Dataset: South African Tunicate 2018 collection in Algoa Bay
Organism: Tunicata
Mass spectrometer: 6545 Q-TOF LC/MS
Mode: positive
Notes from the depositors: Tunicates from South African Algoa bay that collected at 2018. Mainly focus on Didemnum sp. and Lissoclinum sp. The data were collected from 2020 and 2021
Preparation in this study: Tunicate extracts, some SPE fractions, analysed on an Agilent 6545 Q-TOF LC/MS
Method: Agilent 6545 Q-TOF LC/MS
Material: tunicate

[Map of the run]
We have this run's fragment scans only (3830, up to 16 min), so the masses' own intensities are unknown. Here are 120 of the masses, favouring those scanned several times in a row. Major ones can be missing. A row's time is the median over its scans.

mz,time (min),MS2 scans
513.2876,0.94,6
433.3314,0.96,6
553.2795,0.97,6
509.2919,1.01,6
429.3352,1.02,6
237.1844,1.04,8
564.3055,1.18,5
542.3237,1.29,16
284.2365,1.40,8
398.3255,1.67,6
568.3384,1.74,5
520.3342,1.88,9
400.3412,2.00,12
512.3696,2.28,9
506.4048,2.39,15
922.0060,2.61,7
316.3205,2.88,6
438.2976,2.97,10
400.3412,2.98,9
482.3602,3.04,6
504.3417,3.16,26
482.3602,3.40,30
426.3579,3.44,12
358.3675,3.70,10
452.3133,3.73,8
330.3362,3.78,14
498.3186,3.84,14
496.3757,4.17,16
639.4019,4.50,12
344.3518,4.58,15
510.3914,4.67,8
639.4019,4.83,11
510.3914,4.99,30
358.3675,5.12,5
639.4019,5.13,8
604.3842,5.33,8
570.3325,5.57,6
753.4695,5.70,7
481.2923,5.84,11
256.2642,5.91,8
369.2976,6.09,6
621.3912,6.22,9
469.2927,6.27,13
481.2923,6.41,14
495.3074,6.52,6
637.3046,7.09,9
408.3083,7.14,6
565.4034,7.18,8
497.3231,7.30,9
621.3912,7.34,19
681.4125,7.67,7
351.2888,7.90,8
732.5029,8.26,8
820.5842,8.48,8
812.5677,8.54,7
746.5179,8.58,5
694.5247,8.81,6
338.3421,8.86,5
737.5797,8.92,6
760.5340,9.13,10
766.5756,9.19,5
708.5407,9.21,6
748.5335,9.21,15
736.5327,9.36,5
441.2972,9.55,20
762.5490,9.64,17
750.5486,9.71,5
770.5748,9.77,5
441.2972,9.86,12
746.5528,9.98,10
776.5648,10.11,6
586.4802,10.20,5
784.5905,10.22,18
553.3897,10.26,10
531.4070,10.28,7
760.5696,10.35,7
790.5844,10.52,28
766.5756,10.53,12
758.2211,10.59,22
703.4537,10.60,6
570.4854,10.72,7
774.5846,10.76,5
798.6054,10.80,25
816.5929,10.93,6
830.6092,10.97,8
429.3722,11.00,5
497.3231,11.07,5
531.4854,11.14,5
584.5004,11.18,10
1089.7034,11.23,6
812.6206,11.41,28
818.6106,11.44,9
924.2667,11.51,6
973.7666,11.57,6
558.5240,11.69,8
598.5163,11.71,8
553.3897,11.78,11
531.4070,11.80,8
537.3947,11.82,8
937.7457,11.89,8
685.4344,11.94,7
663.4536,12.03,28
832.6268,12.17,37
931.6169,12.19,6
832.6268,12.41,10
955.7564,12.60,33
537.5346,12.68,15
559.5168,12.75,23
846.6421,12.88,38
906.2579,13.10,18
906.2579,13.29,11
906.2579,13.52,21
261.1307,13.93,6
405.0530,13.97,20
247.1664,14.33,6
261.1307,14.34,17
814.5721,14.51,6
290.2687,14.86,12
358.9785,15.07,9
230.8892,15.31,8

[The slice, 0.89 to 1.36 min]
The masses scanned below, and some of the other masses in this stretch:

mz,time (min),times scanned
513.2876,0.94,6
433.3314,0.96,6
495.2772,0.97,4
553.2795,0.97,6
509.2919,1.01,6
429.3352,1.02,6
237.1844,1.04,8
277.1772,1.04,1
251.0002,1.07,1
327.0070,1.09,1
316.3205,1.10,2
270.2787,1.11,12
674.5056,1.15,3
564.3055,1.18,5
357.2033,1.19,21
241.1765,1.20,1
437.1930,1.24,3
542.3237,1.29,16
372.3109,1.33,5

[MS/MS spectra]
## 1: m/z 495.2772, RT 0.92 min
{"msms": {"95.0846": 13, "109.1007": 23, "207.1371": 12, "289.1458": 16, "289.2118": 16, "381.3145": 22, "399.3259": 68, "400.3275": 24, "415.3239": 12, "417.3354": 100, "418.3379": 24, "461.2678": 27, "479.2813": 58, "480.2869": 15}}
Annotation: Fragments with one fitting formula: 109.1007 C8H13+, 95.0846 C7H11+.

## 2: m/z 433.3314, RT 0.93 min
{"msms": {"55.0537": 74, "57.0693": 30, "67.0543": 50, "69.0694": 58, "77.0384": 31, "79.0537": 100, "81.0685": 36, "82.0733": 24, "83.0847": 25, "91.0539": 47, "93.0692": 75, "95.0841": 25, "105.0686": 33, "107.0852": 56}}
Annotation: Composition C27H45O4+; not identified further. Estimated probability 0.99.

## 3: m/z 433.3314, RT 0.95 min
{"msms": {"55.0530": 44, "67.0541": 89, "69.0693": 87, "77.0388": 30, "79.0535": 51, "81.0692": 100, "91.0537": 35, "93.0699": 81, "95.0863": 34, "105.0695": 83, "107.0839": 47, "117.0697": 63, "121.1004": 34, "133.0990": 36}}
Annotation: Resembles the [M+H]+ spectrum of Methyl Deoxycholate (COC(=O)CCC(C)C1CCC2C3CCC4CC(O)CCC4(C)C3CC(O)C12C, m/z 407.3156); the precursor differs by +C2H2. So [M+H]+ of C27H44O4. Treat the relationship as a lead only.

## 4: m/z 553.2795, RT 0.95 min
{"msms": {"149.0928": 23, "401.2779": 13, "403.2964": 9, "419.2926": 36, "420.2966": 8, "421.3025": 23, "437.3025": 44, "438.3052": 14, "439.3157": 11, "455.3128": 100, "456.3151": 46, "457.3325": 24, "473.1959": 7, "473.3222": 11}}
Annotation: Precursor loses SO3 to 473.3222. C27H46NaO8S+; most likely C27H46O8S as [M+Na]+. No structure assigned.

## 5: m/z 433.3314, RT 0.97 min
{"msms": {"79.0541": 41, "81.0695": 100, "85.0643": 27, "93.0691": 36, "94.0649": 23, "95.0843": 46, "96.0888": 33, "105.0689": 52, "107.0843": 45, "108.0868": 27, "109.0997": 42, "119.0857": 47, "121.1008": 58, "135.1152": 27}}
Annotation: Composition C27H45O4+; not identified further. Estimated probability 0.98.

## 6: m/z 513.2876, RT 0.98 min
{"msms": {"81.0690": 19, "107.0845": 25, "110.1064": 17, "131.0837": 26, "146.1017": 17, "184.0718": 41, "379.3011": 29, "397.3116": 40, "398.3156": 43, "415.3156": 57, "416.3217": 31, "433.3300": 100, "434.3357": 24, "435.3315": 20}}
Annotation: Precursor loses SO3 to 433.3300. Fragments with one fitting formula: 81.0690 C6H9+.

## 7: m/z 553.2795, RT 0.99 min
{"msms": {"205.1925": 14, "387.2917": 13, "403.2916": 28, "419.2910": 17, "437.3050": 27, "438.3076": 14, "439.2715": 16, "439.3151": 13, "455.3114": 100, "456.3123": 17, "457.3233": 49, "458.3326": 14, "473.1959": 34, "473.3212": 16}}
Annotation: Composition C27H46NaO8S+; not identified further. Estimated probability 0.93.

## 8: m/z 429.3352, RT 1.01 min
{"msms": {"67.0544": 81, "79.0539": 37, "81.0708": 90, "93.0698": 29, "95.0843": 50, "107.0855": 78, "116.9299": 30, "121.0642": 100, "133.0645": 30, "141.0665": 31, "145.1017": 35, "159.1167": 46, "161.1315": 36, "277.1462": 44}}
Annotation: Composition C28H45O3+; not identified further. Estimated probability 0.98.

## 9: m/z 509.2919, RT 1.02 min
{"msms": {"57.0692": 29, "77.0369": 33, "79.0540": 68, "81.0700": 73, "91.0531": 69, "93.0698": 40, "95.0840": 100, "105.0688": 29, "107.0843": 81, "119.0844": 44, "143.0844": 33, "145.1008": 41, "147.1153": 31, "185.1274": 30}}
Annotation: Fragments with one fitting formula: 145.1008 C11H13+, 93.0698 C7H9+, 81.0700 C6H9+, 79.0540 C6H7+, 57.0692 C4H9+.

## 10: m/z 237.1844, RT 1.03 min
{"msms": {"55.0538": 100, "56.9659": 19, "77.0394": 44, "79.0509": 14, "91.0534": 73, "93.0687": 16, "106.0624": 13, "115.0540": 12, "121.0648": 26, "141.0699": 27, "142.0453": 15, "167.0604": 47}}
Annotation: Composition C15H25O2+; not identified further. Estimated probability 0.96.

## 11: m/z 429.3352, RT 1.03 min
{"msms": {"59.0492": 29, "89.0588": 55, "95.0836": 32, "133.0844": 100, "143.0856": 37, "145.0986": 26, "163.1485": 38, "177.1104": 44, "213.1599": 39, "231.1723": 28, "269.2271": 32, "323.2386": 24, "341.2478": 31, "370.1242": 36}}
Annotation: Composition C28H45O3+; not identified further. A better scan would help confirm this. Some main peaks are unassigned, so the spectrum may be mixed.

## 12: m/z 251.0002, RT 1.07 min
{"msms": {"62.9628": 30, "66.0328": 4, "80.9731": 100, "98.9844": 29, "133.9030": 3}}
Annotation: Ion formula probably C6H14Cl2O4P+. Estimated probability 0.59.
Structure candidates for C6H13Cl2O4P [M+H]+, most likely first: Bis-(1-chloro-2-propyl) phosphate, CC(CCl)OP(=O)(O)OC(C)CCl 26% | bis(2-chloroethyl) ethyl phosphate, CCOP(=O)(OCCCl)OCCCl 19% | bis(2-chloropropyl) hydrogen phosphate, CC(Cl)COP(=O)(O)OCC(C)Cl 3% | other 52%

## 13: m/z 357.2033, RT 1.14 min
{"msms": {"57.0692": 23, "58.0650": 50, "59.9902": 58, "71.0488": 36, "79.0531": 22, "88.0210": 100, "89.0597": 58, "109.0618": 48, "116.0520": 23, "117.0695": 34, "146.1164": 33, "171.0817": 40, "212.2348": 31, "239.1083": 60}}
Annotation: Composition C20H30NaO4+; not identified further. A better scan would help confirm this. Some main peaks are unassigned, so the spectrum may be mixed.

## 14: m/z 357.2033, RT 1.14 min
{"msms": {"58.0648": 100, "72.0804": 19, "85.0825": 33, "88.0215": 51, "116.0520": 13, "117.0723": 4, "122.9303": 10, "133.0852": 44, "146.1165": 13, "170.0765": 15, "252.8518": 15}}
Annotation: Composition C20H30NaO4+; not identified further. A better scan would help confirm this. Some main peaks are unassigned, so the spectrum may be mixed.

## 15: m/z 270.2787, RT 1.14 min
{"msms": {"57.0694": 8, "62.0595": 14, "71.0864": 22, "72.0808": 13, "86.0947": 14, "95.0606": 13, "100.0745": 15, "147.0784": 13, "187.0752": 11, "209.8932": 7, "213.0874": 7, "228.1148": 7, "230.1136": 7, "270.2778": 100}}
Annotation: Ion formula probably C17H36NO+. A better scan would help confirm this.

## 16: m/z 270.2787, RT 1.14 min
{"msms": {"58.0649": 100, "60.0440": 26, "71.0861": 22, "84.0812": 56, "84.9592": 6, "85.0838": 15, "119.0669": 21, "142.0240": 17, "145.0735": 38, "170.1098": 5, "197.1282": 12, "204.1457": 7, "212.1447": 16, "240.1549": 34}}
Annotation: Ion formula probably C17H36NO+. Estimated probability 0.68.

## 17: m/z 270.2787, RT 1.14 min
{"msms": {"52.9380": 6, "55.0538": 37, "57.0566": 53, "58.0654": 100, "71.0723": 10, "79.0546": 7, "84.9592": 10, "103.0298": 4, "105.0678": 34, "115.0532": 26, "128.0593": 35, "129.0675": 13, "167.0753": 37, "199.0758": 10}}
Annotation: C17H36NO+; most likely C17H36NO as [M]+. No structure assigned. A better scan would help confirm this. Estimated probability 0.83.
Structure candidates for C17H36NO [M]+, most likely first: dodecyl-[(E)-3-hydroxyprop-1-enyl]-dimethylazanium, CCCCCCCCCCCC[N+](C)(C)C=CCO 24% | dodecyl-dimethyl-(oxiran-2-ylmethyl)azanium, CCCCCCCCCCCC[N+](C)(C)CC1CO1 9% | dodecyl-dimethyl-(2-oxopropyl)azanium, CCCCCCCCCCCC[N+](C)(C)CC(C)=O 3% | other 64%

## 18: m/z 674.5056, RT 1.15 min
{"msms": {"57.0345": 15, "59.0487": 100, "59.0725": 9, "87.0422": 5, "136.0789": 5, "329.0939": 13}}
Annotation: [M+NH4]+ of C33H68O12, probably PPG (11), CC(O)COC(C)COC(C)COC(C)COC(C)COC(C)COC(C)COC(C)COC(C)COC(C)COC(C)CO. A better scan would help confirm this. Estimated probability 0.77.
Structure candidates for C33H68O12 [M+NH4]+, most likely first: PPG (11), CC(O)COC(C)COC(C)COC(C)COC(C)COC(C)COC(C)COC(C)COC(C)COC(C)COC(C)CO 77% | other 23%

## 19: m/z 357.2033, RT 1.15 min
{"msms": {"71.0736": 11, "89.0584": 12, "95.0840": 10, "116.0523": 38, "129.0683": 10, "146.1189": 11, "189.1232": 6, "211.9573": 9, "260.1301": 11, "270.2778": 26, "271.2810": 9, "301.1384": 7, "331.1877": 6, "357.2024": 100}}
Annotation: Composition C20H30NaO4+; not identified further. A better scan would help confirm this.

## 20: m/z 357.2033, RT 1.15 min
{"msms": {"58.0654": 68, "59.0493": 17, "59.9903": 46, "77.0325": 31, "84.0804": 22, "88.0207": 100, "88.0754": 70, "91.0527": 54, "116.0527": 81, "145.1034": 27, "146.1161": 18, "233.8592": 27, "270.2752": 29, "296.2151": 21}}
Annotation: Fragments with one fitting formula: 88.0754 C4H10NO+, 84.0804 C5H10N+, 59.0493 C3H7O+, 58.0654 C3H8N+. Commonly read as 84.0804 (lysine or pipecolate immonium), though other structures fit. Candidate ion formulas, none certain: C18H33N2OS2+ 0.21.

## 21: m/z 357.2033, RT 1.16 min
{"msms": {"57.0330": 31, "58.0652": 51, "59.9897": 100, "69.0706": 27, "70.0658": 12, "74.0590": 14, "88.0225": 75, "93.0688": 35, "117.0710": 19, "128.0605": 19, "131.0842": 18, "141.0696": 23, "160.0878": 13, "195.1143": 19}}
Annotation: Fragments with one fitting formula: 141.0696 C11H9+, 70.0658 C4H8N+, 69.0706 C5H9+, 58.0652 C3H8N+, 57.0330 C3H5O+.

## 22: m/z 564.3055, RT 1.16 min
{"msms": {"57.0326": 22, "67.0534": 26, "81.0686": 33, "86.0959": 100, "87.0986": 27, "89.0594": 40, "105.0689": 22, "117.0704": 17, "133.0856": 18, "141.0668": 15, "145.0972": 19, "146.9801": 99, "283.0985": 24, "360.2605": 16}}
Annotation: Tentatively the lipid LPC 20:5 (C28H48NO7P, [M+Na]+). A better scan would help confirm this. Estimated probability 0.59.

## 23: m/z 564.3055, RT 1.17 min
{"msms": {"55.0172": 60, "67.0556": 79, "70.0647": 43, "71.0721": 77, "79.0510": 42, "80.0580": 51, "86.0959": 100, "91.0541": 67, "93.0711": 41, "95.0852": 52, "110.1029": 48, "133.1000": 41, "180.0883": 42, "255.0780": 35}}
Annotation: Tentatively the lipid LPC 20:5 (C28H48NO7P, [M+Na]+). A better scan would help confirm this. Estimated probability 0.59.

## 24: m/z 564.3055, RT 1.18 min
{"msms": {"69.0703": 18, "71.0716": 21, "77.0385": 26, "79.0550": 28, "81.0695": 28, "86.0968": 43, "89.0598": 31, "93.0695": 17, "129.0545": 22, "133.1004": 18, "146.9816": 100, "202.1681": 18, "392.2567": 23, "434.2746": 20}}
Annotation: Tentatively the lipid LPC 20:5 (C28H48NO7P, [M+Na]+). A better scan would help confirm this. Estimated probability 0.59.

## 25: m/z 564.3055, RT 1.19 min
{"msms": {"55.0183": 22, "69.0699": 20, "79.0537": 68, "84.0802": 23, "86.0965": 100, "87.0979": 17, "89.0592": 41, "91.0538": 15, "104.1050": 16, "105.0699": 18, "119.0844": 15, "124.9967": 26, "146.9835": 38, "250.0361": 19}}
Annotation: Tentatively the lipid LPC 20:5 (C28H48NO7P, [M+Na]+). This ion alone may not settle the call. Estimated probability 0.60.

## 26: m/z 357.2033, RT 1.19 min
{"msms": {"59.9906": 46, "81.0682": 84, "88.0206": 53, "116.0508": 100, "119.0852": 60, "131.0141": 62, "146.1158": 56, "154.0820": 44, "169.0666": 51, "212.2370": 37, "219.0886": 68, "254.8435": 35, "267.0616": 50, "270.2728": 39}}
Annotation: Composition C20H30NaO4+; not identified further. A better scan would help confirm this. Some main peaks are unassigned, so the spectrum may be mixed.

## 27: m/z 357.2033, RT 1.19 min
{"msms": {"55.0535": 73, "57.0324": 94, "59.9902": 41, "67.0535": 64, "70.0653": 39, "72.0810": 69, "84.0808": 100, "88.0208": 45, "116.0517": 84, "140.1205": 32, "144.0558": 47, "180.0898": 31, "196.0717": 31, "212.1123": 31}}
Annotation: Fragments with one fitting formula: 84.0808 C5H10N+, 72.0810 C4H10N+, 70.0653 C4H8N+, 67.0535 C5H7+, 55.0535 C4H7+. Commonly read as 84.0808 (lysine or pipecolate immonium), 70.0653 (proline immonium), though other structures fit.

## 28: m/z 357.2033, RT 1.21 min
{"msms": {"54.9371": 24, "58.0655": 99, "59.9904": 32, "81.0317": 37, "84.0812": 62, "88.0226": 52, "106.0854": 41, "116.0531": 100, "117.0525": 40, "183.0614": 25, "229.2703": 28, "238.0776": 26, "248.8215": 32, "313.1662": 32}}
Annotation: Fragments with one fitting formula: 106.0854 C4H12NO2+, 84.0812 C5H10N+, 58.0655 C3H8N+. Commonly read as 84.0812 (lysine or pipecolate immonium), though other structures fit.

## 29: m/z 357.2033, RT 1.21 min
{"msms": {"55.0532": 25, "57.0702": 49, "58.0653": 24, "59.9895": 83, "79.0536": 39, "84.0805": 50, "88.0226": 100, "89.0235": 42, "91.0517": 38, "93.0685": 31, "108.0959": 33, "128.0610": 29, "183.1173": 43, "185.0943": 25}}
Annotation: Fragments with one fitting formula: 84.0805 C5H10N+, 79.0536 C6H7+, 58.0653 C3H8N+, 57.0702 C4H9+. Commonly read as 84.0805 (lysine or pipecolate immonium), though other structures fit.

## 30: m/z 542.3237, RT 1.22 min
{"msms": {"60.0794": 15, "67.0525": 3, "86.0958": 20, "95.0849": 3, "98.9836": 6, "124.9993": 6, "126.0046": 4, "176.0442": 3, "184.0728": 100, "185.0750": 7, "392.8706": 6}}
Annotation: Composition C28H49NO7P+; not identified further. Estimated probability 1.00. Class: Glycerophospholipids.

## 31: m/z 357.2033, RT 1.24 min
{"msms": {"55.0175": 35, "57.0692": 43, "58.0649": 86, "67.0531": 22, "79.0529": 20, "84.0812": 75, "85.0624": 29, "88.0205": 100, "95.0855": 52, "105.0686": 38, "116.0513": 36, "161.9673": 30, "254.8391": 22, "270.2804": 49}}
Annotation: Fragments with one fitting formula: 95.0855 C7H11+, 84.0812 C5H10N+, 58.0649 C3H8N+, 57.0692 C4H9+, 55.0175 C3H3O+. Commonly read as 84.0812 (lysine or pipecolate immonium), though other structures fit.

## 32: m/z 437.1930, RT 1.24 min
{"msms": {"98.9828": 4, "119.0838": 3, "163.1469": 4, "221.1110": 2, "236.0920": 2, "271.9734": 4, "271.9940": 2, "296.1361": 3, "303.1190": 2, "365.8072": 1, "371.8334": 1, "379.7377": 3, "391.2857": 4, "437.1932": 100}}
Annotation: Ion formula probably C24H30NaO6+. A better scan would help confirm this.

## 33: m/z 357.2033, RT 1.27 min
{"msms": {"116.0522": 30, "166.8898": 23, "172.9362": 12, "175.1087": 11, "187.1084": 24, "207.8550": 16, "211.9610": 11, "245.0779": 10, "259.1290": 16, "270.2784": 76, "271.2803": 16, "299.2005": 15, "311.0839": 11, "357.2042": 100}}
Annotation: Ion formula probably C20H30NaO4+. Some main peaks are unassigned, so the spectrum may be mixed.

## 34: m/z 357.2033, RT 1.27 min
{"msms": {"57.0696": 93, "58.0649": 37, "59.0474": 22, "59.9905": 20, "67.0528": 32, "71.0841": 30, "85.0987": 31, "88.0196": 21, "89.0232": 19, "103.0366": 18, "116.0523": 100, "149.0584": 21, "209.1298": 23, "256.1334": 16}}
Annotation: Ion formula probably C20H30NaO4+. A better scan would help confirm this. Some main peaks are unassigned, so the spectrum may be mixed.

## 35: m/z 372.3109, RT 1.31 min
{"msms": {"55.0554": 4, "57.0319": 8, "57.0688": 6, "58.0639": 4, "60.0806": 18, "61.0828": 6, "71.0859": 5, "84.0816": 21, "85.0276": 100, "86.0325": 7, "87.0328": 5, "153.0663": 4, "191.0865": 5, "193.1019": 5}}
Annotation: Composition C21H42NO4+; not identified further. A better scan would help confirm this. Estimated probability 0.91.

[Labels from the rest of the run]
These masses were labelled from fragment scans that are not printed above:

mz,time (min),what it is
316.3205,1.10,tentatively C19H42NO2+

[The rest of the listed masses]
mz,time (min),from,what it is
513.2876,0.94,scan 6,unassigned
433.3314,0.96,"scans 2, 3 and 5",probably C27H44O4 [M+H]+
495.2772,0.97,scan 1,unassigned
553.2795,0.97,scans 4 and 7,probably C27H46O8S [M+Na]+
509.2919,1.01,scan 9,unassigned
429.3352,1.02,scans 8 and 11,C28H45O3+
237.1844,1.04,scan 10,C15H25O2+
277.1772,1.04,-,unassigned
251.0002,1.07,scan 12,tentatively C6H14Cl2O4P+
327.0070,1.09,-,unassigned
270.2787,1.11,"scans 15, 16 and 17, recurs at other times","probably C17H36NO [M]+ (perhaps background, or a peak's tail)"
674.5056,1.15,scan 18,"likely PPG (11), C33H68O12 [M+NH4]+, usually a lab contaminant"
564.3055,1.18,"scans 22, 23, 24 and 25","tentatively LPC 20:5, C28H48NO7P [M+Na]+"
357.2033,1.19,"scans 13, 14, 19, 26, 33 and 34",probably C20H30NaO4+ (the spectrum may be mixed)
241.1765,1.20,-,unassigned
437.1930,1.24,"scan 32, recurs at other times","tentatively C24H30NaO6+ (perhaps background, or a peak's tail)"
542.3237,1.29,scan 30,C28H49NO7P+
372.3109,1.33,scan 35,probably C21H42NO4+